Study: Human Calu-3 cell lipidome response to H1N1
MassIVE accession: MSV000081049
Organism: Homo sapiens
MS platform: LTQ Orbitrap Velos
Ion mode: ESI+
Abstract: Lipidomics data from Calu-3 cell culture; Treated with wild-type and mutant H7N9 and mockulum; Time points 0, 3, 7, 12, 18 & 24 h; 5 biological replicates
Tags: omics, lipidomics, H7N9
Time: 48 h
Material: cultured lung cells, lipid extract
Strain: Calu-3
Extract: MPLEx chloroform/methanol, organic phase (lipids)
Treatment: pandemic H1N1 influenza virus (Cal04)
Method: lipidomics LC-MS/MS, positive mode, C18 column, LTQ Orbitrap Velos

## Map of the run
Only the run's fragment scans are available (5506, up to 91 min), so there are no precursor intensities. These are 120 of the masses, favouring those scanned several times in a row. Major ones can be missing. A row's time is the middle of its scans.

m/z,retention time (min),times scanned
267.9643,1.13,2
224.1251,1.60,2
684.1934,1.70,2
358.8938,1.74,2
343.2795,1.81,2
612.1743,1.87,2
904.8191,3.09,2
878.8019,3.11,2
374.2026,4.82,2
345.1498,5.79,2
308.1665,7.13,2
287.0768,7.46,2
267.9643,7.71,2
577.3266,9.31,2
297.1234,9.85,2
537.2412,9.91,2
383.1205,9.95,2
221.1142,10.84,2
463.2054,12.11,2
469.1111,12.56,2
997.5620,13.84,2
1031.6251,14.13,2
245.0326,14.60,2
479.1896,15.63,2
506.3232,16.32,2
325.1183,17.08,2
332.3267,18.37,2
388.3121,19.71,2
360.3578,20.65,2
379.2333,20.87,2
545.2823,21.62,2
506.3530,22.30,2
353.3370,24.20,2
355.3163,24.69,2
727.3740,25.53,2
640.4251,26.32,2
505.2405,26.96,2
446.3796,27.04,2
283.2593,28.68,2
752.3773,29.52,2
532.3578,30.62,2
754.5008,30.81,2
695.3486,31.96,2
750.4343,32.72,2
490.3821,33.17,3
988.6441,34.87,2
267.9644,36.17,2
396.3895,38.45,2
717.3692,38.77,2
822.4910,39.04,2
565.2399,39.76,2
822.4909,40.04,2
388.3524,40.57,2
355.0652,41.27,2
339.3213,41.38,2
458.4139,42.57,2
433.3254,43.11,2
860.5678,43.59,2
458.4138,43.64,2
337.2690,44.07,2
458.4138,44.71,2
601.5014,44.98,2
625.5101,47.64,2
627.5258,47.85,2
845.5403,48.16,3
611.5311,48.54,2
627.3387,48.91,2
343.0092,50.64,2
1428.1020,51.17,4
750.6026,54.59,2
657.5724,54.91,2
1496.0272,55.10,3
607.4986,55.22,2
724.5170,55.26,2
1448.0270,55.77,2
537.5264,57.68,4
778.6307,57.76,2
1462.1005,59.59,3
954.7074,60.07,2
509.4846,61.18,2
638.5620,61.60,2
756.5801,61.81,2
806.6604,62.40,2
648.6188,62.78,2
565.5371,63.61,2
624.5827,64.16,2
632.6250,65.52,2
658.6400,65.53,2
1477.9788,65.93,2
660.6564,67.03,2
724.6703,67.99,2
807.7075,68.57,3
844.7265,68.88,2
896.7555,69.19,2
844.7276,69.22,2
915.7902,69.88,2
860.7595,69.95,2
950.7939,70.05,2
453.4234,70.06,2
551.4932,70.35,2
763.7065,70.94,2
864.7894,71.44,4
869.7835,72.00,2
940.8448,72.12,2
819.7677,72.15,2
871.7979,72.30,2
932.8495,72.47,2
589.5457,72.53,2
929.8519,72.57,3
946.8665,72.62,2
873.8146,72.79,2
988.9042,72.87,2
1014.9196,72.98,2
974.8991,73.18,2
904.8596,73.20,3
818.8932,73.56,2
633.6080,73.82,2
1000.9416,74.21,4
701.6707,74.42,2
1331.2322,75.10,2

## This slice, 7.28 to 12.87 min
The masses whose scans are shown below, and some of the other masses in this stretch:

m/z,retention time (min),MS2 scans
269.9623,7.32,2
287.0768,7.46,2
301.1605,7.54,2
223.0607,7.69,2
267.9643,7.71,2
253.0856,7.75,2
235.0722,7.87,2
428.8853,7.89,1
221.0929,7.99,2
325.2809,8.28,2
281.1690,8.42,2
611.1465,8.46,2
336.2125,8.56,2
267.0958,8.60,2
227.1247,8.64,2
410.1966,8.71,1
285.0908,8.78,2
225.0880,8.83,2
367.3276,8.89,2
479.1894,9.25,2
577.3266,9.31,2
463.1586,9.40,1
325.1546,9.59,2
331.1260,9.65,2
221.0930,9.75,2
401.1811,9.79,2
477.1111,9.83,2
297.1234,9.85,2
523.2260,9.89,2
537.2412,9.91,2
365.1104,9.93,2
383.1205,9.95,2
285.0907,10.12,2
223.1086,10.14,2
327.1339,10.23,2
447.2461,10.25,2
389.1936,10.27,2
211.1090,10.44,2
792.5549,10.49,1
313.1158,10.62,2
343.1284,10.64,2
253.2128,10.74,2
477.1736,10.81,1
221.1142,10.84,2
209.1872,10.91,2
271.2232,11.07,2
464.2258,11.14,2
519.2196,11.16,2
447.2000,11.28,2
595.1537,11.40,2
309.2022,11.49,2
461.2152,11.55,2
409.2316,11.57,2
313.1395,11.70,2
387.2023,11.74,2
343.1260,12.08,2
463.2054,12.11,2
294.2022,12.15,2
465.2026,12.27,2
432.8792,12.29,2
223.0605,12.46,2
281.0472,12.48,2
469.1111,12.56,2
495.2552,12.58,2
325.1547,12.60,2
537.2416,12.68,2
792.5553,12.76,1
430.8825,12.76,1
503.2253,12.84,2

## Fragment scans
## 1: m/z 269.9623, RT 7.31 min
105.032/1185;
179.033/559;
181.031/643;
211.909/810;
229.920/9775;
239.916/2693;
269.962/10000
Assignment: Reads as inorganic or metal-containing ion. (p = 0.80)

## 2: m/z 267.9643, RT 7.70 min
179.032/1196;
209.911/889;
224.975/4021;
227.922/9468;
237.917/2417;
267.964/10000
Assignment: Reads as inorganic or metal-containing ion. (p = 0.80)

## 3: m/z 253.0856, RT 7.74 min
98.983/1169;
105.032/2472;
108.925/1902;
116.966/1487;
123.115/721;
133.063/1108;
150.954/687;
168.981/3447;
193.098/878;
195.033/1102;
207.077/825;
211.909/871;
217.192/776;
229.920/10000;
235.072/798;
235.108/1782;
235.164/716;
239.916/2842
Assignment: Best ion formula, uncertain: C16H13O3+. Another ion of the same compound would help confirm this.

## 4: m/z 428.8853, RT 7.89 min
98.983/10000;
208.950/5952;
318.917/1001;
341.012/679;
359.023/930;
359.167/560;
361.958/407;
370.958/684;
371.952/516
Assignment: Reads as inorganic or metal-containing ion. (p = 0.80)

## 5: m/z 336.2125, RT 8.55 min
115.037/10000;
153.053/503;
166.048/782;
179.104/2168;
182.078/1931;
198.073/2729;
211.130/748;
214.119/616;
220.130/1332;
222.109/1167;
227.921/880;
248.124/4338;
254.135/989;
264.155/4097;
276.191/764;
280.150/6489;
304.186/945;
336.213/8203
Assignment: Precursor loses C4H8 to 280.150. Ranked ion formulas (unconfirmed): C14H30N3O6+ 0.26. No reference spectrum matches.

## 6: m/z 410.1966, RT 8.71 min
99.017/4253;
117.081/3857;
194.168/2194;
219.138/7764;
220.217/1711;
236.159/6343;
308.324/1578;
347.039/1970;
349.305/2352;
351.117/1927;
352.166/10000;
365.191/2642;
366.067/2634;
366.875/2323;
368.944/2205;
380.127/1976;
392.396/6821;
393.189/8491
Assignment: Best ion formula, uncertain: C24H28NO5+. Some main peaks are unassigned, so the spectrum may be mixed.

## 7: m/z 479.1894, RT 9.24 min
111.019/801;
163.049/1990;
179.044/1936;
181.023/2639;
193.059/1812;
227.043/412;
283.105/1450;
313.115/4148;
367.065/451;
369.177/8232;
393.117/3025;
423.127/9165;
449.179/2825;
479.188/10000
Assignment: Precursor loses CH2O to 449.179, C4H8 to 423.127. Small ions: 111.019 C4H3N2O2+. No confident formula. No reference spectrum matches.

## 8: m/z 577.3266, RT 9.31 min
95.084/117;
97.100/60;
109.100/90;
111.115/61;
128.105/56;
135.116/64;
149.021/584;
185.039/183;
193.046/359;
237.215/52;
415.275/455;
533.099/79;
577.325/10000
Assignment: Precursor loses C6H10O5 to 415.275. Small ions: 97.100 C7H13+. No confident formula. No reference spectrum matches.

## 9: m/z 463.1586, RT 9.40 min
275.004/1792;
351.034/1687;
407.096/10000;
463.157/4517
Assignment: Precursor loses C4H8 to 407.096. Ranked ion formulas (unconfirmed): C21H28NaO10+ 0.10. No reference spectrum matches.

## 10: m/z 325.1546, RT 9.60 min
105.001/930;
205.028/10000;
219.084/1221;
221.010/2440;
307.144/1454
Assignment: Best ion formula, uncertain: C19H21N2O3+. A better scan would help confirm this. Some main peaks are unassigned, so the spectrum may be mixed.

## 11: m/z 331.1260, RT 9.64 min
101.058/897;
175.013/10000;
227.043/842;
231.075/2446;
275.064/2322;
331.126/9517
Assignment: Precursor loses C4H8 to 275.064. Ranked ion formulas (unconfirmed): C10H24N2O8P+ 0.12. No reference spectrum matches.

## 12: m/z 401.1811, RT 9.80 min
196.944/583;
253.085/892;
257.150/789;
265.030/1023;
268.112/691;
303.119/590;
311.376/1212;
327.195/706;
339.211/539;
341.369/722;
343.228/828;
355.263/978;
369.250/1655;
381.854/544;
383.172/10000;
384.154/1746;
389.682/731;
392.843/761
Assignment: Precursor loses NH3 to 384.154, H2O to 383.172. Ranked ion formulas (unconfirmed): C20H25N4O5+ 0.47. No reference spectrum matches.

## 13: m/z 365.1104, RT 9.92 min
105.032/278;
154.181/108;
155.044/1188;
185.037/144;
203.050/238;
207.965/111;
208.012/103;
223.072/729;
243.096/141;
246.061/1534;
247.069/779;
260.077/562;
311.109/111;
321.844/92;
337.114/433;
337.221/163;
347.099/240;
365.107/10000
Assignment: Precursor loses H2O to 347.099. Small ions: 155.044 C6H7N2O3+. No confident formula. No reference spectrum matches.

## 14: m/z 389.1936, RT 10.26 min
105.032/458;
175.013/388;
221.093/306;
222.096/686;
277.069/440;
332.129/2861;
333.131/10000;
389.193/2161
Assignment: Best ion formula, uncertain: C20H30NaO6+. (p = 0.58).
Peaks: 277.069 C12H14NaO6+ loss of C8H16; 333.131 C16H22NaO6+ loss of C4H8; 389.193 C20H30NaO6+ precursor

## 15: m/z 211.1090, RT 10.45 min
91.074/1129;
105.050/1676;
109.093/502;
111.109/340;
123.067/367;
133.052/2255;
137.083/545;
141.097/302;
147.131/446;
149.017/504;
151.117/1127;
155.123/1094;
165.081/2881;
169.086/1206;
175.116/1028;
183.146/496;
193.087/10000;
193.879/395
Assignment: Best ion formula, uncertain: C8H20O4P+. A better scan would help confirm this. Some main peaks are unassigned, so the spectrum may be mixed.

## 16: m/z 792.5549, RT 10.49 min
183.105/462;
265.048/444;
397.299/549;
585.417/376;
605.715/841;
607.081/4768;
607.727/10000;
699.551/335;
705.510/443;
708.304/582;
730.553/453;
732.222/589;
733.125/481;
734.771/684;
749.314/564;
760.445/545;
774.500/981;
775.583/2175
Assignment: Best ion formula, uncertain: C45H79NO8P+. Some main peaks are unassigned, so the spectrum may be mixed.

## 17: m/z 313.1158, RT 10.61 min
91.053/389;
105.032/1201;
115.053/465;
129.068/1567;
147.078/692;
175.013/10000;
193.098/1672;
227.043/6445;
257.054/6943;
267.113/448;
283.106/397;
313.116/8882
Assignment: Precursor loses C4H8 to 257.054. Ranked ion formulas (unconfirmed): C15H18N2NaO4+ 0.17. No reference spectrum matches.

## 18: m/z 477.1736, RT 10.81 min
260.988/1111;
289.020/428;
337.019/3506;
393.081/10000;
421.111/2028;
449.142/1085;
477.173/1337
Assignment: Precursor loses C2H4 to 449.142, C4H8 to 421.111. Ranked ion formulas (unconfirmed): C24H29O10+ 0.30. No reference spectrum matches.

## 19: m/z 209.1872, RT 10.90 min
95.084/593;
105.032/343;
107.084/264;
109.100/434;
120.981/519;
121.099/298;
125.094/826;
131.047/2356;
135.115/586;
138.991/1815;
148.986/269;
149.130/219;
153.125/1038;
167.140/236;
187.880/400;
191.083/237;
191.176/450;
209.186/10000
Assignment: Precursor loses H2O to 191.176, C3H6 to 167.140, C4H8 to 153.125. No confident formula. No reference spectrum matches.

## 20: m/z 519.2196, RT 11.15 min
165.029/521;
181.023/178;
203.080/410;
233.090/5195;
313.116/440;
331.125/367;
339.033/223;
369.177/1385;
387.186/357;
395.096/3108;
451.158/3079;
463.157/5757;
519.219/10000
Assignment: Precursor loses C4H8 to 463.157, C5H8 to 451.158. No confident formula. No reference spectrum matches.

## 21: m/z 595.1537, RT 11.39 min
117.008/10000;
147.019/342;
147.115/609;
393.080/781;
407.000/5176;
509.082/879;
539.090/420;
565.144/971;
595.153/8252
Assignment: Ranked ion formulas (unconfirmed): C27H28N2NaO12+ 0.19. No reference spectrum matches.

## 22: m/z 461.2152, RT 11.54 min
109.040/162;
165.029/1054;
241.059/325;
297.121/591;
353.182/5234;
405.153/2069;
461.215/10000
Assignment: Precursor loses C4H8 to 405.153. No confident formula. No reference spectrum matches.

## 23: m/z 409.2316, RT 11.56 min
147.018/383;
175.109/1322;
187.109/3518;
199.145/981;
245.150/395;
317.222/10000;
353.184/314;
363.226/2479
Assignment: Precursor loses CH2O2 to 363.226. Ranked ion formulas (unconfirmed): C19H34N2NaO6+ 0.19. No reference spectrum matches.

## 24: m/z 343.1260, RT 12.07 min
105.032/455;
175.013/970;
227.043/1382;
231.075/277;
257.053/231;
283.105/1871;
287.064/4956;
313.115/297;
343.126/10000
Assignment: Precursor loses C4H8 to 287.064, C2H4O2 to 283.105. No confident formula. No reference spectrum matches.

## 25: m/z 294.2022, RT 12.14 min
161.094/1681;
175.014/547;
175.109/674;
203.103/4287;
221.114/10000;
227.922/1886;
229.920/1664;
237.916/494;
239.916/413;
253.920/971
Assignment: No confident formula. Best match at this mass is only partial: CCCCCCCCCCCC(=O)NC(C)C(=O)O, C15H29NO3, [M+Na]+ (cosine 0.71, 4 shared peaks).

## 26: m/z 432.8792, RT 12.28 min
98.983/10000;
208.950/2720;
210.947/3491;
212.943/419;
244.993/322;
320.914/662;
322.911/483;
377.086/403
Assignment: Reads as inorganic or metal-containing ion. (p = 0.80)

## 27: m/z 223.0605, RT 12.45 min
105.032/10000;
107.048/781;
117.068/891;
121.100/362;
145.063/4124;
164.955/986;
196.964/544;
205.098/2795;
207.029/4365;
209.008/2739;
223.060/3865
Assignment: Ranked ion formulas (unconfirmed): C12H7N4O+ 0.11. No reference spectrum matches.

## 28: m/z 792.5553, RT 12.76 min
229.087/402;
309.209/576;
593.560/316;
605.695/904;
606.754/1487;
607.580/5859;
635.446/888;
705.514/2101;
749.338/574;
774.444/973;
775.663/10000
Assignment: Best ion formula, uncertain: C45H79NO8P+. Some main peaks are unassigned, so the spectrum may be mixed.

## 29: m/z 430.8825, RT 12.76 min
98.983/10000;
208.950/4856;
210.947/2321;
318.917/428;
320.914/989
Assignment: Reads as inorganic or metal-containing ion. (p = 0.80)

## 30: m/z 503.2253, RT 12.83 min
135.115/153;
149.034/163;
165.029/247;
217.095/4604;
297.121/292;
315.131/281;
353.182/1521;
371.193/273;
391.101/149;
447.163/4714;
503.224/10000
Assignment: Precursor loses C4H8 to 447.163. Small ions: 165.029 C7H5N2O3+. No confident formula. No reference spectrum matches.

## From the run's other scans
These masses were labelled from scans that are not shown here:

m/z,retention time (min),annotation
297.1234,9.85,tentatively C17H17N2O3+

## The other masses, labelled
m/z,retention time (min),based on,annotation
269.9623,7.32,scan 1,probably an inorganic or metal-containing ion
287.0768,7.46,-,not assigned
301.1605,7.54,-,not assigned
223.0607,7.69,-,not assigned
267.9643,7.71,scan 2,probably an inorganic or metal-containing ion
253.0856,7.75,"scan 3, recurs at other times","tentatively C16H13O3+ (perhaps background, or a peak's tail)"
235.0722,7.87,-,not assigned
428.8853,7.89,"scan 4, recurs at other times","probably an inorganic or metal-containing ion (perhaps background, or a peak's tail)"
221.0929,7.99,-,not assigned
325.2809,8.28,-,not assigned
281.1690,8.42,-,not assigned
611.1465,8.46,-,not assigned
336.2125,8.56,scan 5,not assigned
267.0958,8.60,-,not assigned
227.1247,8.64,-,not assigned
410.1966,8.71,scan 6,tentatively C24H28NO5+ (the spectrum may be mixed)
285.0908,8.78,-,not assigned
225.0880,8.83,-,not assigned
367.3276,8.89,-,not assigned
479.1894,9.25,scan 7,not assigned
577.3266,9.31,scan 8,not assigned
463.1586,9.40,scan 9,not assigned
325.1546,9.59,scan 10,tentatively C19H21N2O3+ (the spectrum may be mixed)
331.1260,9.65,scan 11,not assigned
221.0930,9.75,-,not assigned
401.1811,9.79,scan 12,not assigned
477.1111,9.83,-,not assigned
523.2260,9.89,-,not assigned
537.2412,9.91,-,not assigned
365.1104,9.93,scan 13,not assigned
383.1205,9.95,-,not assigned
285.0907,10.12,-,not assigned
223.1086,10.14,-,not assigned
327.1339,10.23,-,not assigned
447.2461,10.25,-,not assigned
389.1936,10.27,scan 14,tentatively C20H30NaO6+
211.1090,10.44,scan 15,tentatively C8H20O4P+ (the spectrum may be mixed)
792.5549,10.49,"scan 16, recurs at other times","tentatively C45H79NO8P+ (the spectrum may be mixed) (perhaps background, or a peak's tail)"
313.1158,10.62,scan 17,not assigned
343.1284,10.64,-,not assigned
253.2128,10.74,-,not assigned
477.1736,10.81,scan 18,not assigned
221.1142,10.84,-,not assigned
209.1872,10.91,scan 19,not assigned
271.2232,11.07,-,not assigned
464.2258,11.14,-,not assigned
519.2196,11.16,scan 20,not assigned
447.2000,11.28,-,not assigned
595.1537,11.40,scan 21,not assigned
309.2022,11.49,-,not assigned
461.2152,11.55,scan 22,not assigned
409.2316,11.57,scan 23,not assigned
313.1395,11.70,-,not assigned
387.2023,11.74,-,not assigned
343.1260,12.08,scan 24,not assigned
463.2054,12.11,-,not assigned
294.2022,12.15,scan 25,not assigned
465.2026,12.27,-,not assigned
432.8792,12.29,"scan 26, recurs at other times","probably an inorganic or metal-containing ion (perhaps background, or a peak's tail)"
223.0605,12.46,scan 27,not assigned
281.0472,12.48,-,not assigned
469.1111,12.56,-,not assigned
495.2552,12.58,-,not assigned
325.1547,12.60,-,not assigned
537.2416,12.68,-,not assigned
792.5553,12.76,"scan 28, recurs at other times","tentatively C45H79NO8P+ (the spectrum may be mixed) (perhaps background, or a peak's tail)"
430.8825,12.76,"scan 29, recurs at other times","probably an inorganic or metal-containing ion (perhaps background, or a peak's tail)"
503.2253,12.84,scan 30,not assigned